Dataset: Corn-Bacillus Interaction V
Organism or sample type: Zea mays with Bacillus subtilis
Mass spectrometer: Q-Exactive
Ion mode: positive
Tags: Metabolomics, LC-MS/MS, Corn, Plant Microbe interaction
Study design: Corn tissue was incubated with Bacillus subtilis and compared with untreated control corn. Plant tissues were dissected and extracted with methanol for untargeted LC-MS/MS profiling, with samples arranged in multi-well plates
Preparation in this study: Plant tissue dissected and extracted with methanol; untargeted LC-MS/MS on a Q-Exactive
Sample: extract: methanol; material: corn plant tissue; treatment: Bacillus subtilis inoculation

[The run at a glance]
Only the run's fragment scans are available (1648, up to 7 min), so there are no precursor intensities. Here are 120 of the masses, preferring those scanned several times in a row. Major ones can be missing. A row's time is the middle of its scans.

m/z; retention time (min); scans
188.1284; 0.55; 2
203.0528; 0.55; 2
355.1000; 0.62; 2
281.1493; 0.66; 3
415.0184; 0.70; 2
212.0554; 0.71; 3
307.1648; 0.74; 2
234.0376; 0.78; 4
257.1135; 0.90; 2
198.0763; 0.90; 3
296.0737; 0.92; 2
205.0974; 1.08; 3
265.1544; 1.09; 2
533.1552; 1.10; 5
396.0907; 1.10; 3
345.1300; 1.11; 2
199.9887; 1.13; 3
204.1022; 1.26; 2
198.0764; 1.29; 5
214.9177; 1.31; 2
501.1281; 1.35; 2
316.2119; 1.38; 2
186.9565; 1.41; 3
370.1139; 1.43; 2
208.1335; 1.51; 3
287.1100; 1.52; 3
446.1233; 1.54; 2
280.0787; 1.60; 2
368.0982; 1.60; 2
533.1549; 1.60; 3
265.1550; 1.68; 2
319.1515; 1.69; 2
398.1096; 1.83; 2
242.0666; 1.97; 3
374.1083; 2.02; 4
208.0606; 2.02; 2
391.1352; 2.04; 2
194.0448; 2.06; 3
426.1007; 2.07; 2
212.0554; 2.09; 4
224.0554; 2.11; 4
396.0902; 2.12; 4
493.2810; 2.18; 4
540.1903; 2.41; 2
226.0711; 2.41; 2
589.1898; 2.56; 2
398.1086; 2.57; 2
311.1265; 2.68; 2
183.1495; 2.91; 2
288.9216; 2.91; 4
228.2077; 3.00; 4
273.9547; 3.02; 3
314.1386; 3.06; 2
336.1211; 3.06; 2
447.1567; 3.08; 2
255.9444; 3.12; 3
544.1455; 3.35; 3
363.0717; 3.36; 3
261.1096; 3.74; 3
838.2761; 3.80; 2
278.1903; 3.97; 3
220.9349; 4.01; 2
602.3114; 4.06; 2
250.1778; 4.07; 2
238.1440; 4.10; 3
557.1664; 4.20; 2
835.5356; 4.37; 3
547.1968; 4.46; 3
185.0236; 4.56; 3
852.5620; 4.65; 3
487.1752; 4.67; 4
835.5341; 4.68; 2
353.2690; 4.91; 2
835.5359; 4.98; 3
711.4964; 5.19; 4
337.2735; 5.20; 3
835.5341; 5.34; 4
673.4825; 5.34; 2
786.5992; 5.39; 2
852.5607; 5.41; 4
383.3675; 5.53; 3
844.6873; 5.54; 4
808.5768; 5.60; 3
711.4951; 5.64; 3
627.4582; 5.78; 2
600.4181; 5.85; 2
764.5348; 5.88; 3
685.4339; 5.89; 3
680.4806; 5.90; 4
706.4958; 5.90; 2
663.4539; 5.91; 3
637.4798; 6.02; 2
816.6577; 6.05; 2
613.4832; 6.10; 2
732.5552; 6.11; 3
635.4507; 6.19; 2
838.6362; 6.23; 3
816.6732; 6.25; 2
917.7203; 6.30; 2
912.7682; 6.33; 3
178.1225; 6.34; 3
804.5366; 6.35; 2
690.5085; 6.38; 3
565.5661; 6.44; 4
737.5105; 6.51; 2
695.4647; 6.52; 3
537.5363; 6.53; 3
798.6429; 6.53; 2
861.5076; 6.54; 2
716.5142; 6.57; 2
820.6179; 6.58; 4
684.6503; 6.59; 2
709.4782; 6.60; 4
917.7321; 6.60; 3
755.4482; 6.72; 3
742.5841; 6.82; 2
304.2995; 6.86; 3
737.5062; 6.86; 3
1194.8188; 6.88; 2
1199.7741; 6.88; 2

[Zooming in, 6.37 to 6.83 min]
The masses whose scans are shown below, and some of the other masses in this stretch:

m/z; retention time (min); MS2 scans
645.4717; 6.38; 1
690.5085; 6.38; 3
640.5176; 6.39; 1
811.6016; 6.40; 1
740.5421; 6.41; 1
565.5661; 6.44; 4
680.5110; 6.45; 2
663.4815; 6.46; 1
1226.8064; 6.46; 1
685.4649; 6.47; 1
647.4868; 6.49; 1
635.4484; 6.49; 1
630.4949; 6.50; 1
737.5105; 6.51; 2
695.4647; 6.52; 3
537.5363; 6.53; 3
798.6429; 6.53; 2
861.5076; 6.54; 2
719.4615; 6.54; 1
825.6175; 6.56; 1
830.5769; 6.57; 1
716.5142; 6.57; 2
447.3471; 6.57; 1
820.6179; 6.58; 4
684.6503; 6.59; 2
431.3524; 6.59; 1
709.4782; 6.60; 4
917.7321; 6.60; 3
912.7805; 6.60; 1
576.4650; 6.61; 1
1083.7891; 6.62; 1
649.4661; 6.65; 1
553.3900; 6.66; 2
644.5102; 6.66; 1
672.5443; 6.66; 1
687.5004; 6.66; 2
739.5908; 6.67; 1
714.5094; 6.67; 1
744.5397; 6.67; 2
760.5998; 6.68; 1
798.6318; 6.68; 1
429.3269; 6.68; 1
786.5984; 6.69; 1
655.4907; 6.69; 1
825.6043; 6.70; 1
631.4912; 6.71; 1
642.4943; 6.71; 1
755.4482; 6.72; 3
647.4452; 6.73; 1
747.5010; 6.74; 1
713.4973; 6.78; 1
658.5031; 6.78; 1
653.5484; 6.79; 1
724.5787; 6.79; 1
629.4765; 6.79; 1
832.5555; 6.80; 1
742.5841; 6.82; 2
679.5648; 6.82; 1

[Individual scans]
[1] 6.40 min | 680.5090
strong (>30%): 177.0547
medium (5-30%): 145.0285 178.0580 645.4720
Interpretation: Tentative composition C39H70NO8+. (p = 0.67).
Ranked candidates for C39H66O8 [M+NH4]+:
- COc1cc(C=CC(=O)OCCCCCCCCCCCCCCCCCCCCCCCCCC(=O)OCC(O)CO)ccc1O, p=0.38
- COc1cc(C=CC(=O)OCC(O)COC(=O)CCCCCCCCCCCCCCCCCCCCCCCCCO)ccc1O (in silico), p=0.04
- none of these, p=0.58
Assigned peaks:
- 145.0285 = C9H5O2+
- 177.0547 = C10H9O3+
- 645.4720 = C39H65O7+

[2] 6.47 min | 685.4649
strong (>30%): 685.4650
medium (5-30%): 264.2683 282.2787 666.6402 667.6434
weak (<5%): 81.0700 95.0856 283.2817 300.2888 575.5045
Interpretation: Low-mass fragments fit 95.0856 C7H11+, 81.0700 C6H9+.

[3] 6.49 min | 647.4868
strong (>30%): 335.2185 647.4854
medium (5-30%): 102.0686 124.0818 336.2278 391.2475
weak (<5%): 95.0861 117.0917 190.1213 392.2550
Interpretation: Likely formula C37H68O7 ([M+Na]+, ion C37H68NaO7+). A better scan would help confirm this. (p = 0.71).
Assigned peaks:
- 95.0861 = C7H11+
- 117.0917 = C6H13O2+
- 335.2185 = C18H32NaO4+
- 647.4854 = C37H68NaO7+ (precursor)

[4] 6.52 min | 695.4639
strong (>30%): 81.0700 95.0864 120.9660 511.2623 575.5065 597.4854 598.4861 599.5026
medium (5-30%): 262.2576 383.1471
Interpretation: Tentative composition C37H69NaO8P+. A better scan would help confirm this.

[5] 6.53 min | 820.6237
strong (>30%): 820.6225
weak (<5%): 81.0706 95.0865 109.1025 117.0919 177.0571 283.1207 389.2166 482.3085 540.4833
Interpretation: Tentative composition C48H87NO7P+. A better scan would help confirm this. (p = 0.78).
Assigned peaks:
- 81.0706 = C6H9+
- 95.0865 = C7H11+
- 117.0919 = C6H13O2+
- 177.0571 = C13H7N+•
- 283.1207 = C17H17NO3+•
- 820.6225 = C48H87NO7P+ (precursor)

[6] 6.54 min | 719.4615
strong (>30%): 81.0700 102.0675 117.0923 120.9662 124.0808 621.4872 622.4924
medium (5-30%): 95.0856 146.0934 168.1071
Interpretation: Tentatively the lipid PA 36:4 (C39H69O8P, [M+Na]+). This ion alone may not settle the call. (p = 0.55).
Assigned peaks:
- 81.0700 = C6H9+
- 95.0856 = C7H11+
- 621.4872 = C39H66NaO4+
- 622.4924 = C39H67NaO4+•

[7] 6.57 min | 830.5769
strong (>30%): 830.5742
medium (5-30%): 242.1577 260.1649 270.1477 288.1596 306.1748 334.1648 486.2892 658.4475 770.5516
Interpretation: No annotation.

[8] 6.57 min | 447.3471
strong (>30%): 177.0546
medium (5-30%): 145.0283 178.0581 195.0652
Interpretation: Tentatively octadecyl (E)-3-(4-hydroxy-3-methoxyphenyl)prop-2-enoate, CCCCCCCCCCCCCCCCCCOC(=O)C=Cc1ccc(O)c(OC)c1 or a related isomer (C28H46O4, [M+H]+). (p = 0.56).
Assigned peaks:
- 145.0283 = C9H5O2+
- 177.0546 = C10H9O3+
- 195.0652 = C10H11O4+

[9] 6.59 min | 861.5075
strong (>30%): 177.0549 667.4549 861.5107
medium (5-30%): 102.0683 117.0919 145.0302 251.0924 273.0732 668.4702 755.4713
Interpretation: No annotation.

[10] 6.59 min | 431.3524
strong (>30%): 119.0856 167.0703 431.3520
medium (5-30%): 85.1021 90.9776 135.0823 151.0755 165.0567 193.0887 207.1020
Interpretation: Tentative composition C28H47O3+. A better scan would help confirm this. (p = 0.76).
Ranked candidates for C28H46O3 [M+H]+:
- CC(=CCC1=C(O)C(C)=C(C)C(=O)C1=O)CCCC(C)CCCC(C)CCCC(C)C, p=0.10
- CC1=C(C)C2=C(CCC(C)(CCCC(C)CCCC(C)CCCC(C)C)O2)C(=O)C1=O, p=0.09
- none of these, p=0.81
Assigned peaks:
- 85.1021 = C6H13+
- 119.0856 = C9H11+
- 151.0755 = C9H11O2+
- 167.0703 = C9H11O3+
- 207.1020 = C12H15O3+
- 431.3520 = C28H47O3+ (precursor)

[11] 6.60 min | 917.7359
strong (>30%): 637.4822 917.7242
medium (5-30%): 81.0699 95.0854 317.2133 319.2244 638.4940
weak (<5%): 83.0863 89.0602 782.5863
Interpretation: Low-mass fragments fit 95.0854 C7H11+, 89.0602 C4H9O2+, 83.0863 C6H11+, 81.0699 C6H9+.

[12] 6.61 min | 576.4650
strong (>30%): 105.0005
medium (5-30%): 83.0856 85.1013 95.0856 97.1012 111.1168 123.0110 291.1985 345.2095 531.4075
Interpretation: Likely formula C32H62O5S ([M+NH4]+, ion C32H66NO5S+). (p = 0.81). Likely class: Carboxylic acids and derivatives.
Ranked candidates for C32H62O5S [M+NH4]+:
- CCCCCCCCCCCCCCOC(=O)CCS(=O)CCC(=O)OCCCCCCCCCCCC (in silico), p=0.19
- none of these, p=0.81
Assigned peaks:
- 83.0856 = C6H11+
- 85.1013 = C6H13+
- 95.0856 = C7H11+
- 97.1012 = C7H13+
- 105.0005 = C3H5O2S+
- 111.1168 = C8H15+
- 123.0110 = C3H7O3S+
- 291.1985 = C15H31O3S+
- 531.4075 = C30H59O5S+

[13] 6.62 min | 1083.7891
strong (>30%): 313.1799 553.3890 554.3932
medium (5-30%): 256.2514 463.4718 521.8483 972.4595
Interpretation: Tentative composition C60H116NaO10S2+. This ion alone may not settle the call. Some main peaks are unassigned, so the spectrum may be mixed.

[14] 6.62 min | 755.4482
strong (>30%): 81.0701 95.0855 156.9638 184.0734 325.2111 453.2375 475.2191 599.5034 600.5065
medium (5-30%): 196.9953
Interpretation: Low-mass fragments fit 95.0855 C7H11+, 81.0701 C6H9+.

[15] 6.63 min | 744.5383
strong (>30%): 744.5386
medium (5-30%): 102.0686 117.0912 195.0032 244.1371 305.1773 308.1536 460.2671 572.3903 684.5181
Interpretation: Precursor loses C2H4O2 to 684.5181. Low-mass fragments fit 117.0912 C6H13O2+.

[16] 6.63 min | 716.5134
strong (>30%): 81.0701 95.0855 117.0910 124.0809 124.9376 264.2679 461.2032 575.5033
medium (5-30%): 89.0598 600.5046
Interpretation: Tentative composition C39H73NO8P+. What was isolated is the M+2 isotope of that ion. (p = 0.66)

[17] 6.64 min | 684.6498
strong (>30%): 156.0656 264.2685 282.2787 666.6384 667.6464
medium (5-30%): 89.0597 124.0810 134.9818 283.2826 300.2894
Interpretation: Likely formula C42H85NO5 ([M+H]+, ion C42H86NO5+). (p = 0.96).
Assigned peaks:
- 156.0656 = C7H10NO3+
- 264.2685 = C18H34N+
- 282.2787 = C18H36NO+
- 300.2894 = C18H38NO2+
- 666.6384 = C42H84NO4+

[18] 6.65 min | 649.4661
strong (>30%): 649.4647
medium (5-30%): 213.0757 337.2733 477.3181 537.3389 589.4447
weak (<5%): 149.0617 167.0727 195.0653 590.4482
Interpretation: Likely formula C36H66O8 ([M+Na]+, ion C36H66NaO8+). A better scan would help confirm this. (p = 0.85).
Assigned peaks:
- 195.0653 = C10H11O4+
- 213.0757 = C10H13O5+
- 337.2733 = C21H37O3+
- 477.3181 = C26H46NaO6+
- 537.3389 = C28H50NaO8+
- 589.4447 = C34H62NaO6+
- 649.4647 = C36H66NaO8+ (precursor)

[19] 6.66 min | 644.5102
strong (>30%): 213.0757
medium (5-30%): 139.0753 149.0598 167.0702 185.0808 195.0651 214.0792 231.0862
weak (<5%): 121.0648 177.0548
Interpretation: Elutes with scan 18, and together they fit one molecule, C36H66O8, as [M+Na]+ there and [M+NH4]+ here. That would make the ion C36H70NO8+.
Assigned peaks:
- 121.0648 = C8H9O+
- 139.0753 = C8H11O2+
- 149.0598 = C9H9O2+
- 167.0702 = C9H11O3+
- 177.0548 = C10H9O3+
- 185.0808 = C9H13O4+
- 195.0651 = C10H11O4+
- 213.0757 = C10H13O5+
- 231.0862 = C10H15O6+

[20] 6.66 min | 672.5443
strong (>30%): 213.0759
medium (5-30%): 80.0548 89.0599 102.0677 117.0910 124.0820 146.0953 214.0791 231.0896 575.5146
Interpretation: Low-mass fragments fit 117.0910 C6H13O2+, 89.0599 C4H9O2+.

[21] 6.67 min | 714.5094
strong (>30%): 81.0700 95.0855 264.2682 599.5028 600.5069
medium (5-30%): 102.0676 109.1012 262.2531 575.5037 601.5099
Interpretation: Tentative composition C39H73NO8P+. (p = 0.70).
Assigned peaks:
- 81.0700 = C6H9+
- 95.0855 = C7H11+
- 109.1012 = C8H13+
- 262.2531 = C18H32N+
- 264.2682 = C18H34N+
- 575.5037 = C37H67O4+

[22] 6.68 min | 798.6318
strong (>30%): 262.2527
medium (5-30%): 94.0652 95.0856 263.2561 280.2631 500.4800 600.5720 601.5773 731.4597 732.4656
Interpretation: Low-mass fragments fit 95.0856 C7H11+, 94.0652 C6H8N+.

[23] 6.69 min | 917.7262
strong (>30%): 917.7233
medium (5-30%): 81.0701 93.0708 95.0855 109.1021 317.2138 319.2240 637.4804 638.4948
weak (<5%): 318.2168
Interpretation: Tentative composition C57H98NaO7+.
Assigned peaks:
- 81.0701 = C6H9+
- 93.0708 = C7H9+
- 95.0855 = C7H11+
- 109.1021 = C8H13+
- 319.2240 = C18H32NaO3+
- 917.7233 = C57H98NaO7+ (precursor)

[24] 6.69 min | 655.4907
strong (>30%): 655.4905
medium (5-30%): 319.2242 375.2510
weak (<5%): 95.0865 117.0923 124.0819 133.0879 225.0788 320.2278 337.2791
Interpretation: Tentative composition C39H68NaO6+. A better scan would help confirm this. (p = 0.69).
Assigned peaks:
- 95.0865 = C7H11+
- 319.2242 = C18H32NaO3+
- 375.2510 = C21H36NaO4+
- 655.4905 = C39H68NaO6+ (precursor)

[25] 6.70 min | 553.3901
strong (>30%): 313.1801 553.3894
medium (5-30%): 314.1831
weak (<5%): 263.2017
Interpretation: Likely formula C30H58O5S ([M+Na]+, ion C30H58NaO5S+). (p = 0.71).
Ranked candidates for C30H58O5S [M+Na]+:
- Didodecyl 3,3'-sulphinylbispropionate, CCCCCCCCCCCCOC(=O)CC[S+]([O-])CCC(=O)OCCCCCCCCCCCC, p=0.37
- none of these, p=0.63
Assigned peaks:
- 263.2017 = C17H27O2+
- 313.1801 = C15H30NaO3S+
- 553.3894 = C30H58NaO5S+ (precursor)

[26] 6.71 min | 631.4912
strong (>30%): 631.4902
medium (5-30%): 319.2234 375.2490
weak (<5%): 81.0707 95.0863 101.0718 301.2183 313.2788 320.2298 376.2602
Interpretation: Tentative composition C37H68NaO6+.
Assigned peaks:
- 81.0707 = C6H9+
- 95.0863 = C7H11+
- 319.2234 = C18H32NaO3+
- 375.2490 = C21H36NaO4+
- 631.4902 = C37H68NaO6+ (precursor)

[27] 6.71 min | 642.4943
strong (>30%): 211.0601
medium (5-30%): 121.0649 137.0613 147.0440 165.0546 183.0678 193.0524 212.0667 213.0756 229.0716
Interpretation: Tentatively 4,6-bis(tridecoxycarbonyl)cyclohexane-1,3-dicarboxylic acid, CCCCCCCCCCCCCOC(=O)C1CC(C(=O)OCCCCCCCCCCCCC)C(C(=O)O)CC1C(=O)O or a related isomer (C36H64O8, [M+NH4]+). (p = 0.51).
Assigned peaks:
- 121.0649 = C8H9O+
- 147.0440 = C9H7O2+
- 165.0546 = C9H9O3+
- 193.0524 = C13H7NO+•
- 211.0601 = C10H11O5+
- 213.0756 = C10H13O5+
- 229.0716 = C10H13O6+

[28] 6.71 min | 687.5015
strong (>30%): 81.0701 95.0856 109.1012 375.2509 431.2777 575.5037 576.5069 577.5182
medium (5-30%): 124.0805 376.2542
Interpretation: Low-mass fragments fit 109.1012 C8H13+, 95.0856 C7H11+, 81.0701 C6H9+.

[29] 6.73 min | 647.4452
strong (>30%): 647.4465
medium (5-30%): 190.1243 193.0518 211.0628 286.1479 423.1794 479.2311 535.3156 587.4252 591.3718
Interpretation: Precursor loses C2H4O2 to 587.4252.

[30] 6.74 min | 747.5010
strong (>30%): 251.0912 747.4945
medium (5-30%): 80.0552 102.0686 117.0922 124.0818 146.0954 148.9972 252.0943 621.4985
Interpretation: No annotation.

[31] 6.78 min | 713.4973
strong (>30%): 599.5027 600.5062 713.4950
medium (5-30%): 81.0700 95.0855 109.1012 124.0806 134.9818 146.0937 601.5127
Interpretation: Low-mass fragments fit 109.1012 C8H13+, 95.0855 C7H11+, 81.0700 C6H9+.

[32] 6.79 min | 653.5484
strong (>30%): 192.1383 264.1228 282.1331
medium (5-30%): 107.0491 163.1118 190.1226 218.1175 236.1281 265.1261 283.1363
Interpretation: Low-mass fragments fit 163.1118 C11H15O+, 107.0491 C7H7O+.

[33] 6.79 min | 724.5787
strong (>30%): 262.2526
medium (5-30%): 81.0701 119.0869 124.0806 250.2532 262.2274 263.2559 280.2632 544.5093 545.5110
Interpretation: Low-mass fragments fit 81.0701 C6H9+.

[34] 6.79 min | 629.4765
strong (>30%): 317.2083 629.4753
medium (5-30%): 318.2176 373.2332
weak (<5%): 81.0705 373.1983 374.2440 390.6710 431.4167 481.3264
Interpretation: Tentative composition C37H66NaO6+.
Assigned peaks:
- 81.0705 = C6H9+
- 317.2083 = C18H30NaO3+
- 373.1983 = C20H30NaO5+
- 629.4753 = C37H66NaO6+ (precursor)

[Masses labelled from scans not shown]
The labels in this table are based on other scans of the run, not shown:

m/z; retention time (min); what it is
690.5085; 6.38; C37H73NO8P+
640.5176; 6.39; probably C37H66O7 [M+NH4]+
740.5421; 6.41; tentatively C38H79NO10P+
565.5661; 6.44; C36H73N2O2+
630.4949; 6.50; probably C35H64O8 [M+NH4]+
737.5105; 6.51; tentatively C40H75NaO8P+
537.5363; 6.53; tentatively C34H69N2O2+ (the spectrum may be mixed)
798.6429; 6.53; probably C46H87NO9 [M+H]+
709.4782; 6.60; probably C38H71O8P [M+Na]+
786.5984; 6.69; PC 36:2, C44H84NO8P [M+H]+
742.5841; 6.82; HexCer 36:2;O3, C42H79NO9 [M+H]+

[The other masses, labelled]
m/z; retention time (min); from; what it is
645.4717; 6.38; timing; probably [M+Na]+ of the molecule that gives 640.5176 (C37H66O7)
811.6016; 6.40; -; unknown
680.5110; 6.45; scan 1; tentatively C39H70NO8+
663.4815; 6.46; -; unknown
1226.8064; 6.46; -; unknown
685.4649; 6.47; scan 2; unknown
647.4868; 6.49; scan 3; probably C37H68O7 [M+Na]+
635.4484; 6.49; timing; probably [M+Na]+ of the molecule that gives 630.4949 (C35H64O8)
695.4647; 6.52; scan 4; tentatively C37H69NaO8P+
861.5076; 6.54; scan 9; unknown
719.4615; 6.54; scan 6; tentatively PA 36:4, C39H69O8P [M+Na]+
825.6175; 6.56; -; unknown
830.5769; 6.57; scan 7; unknown
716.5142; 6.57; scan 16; perhaps an isotope peak of C39H73NO8P+
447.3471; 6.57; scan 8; tentatively octadecyl (E)-3-(4-hydroxy-3-methoxyphenyl)prop-2-enoate or an isomer, C28H46O4 [M+H]+
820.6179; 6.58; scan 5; tentatively C48H87NO7P+
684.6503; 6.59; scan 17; probably C42H85NO5 [M+H]+
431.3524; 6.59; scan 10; tentatively C28H47O3+
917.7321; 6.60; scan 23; tentatively C57H98NaO7+
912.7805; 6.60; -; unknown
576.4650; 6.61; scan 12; probably C32H62O5S [M+NH4]+
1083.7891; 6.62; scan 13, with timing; probably [2M+Na]+ of the molecule that gives 553.3900 (C30H58O5S)
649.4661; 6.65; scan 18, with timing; probably [M+Na]+ of the molecule that gives 644.5102 (C36H66O8)
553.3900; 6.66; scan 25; probably C30H58O5S [M+Na]+
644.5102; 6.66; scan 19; probably C36H66O8 [M+NH4]+
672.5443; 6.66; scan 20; unknown
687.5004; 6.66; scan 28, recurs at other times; unknown (perhaps background, or a peak's tail)
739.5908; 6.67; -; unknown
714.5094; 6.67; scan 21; tentatively C39H73NO8P+
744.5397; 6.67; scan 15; unknown
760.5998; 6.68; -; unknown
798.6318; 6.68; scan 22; unknown
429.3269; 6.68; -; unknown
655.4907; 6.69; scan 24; tentatively C39H68NaO6+
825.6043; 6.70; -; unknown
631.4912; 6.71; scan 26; tentatively C37H68NaO6+
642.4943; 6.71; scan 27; tentatively 4,6-bis(tridecoxycarbonyl)cyclohexane-1,3-dicarboxylic acid or an isomer, C36H64O8 [M+NH4]+, usually a lab contaminant
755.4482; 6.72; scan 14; unknown
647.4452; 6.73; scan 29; unknown
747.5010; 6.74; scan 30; unknown
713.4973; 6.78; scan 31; unknown
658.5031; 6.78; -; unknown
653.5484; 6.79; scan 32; unknown
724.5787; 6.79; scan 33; unknown
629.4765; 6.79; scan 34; tentatively C37H66NaO6+
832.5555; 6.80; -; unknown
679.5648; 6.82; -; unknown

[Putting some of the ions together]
- At 6.39 min, 2 masses probably come from one molecule, C37H66O7: 640.5176 [M+NH4]+ and 645.4717 [M+Na]+.
- At 6.50 min, 2 masses probably come from one molecule, C35H64O8: 630.4949 [M+NH4]+ and 635.4484 [M+Na]+.
- At 6.66 min, 2 masses probably come from one molecule, C30H58O5S: 553.3900 [M+Na]+ and 1083.7891 [2M+Na]+.
- At 6.66 min, 2 masses probably come from one molecule, C36H66O8: 644.5102 [M+NH4]+ and 649.4661 [M+Na]+.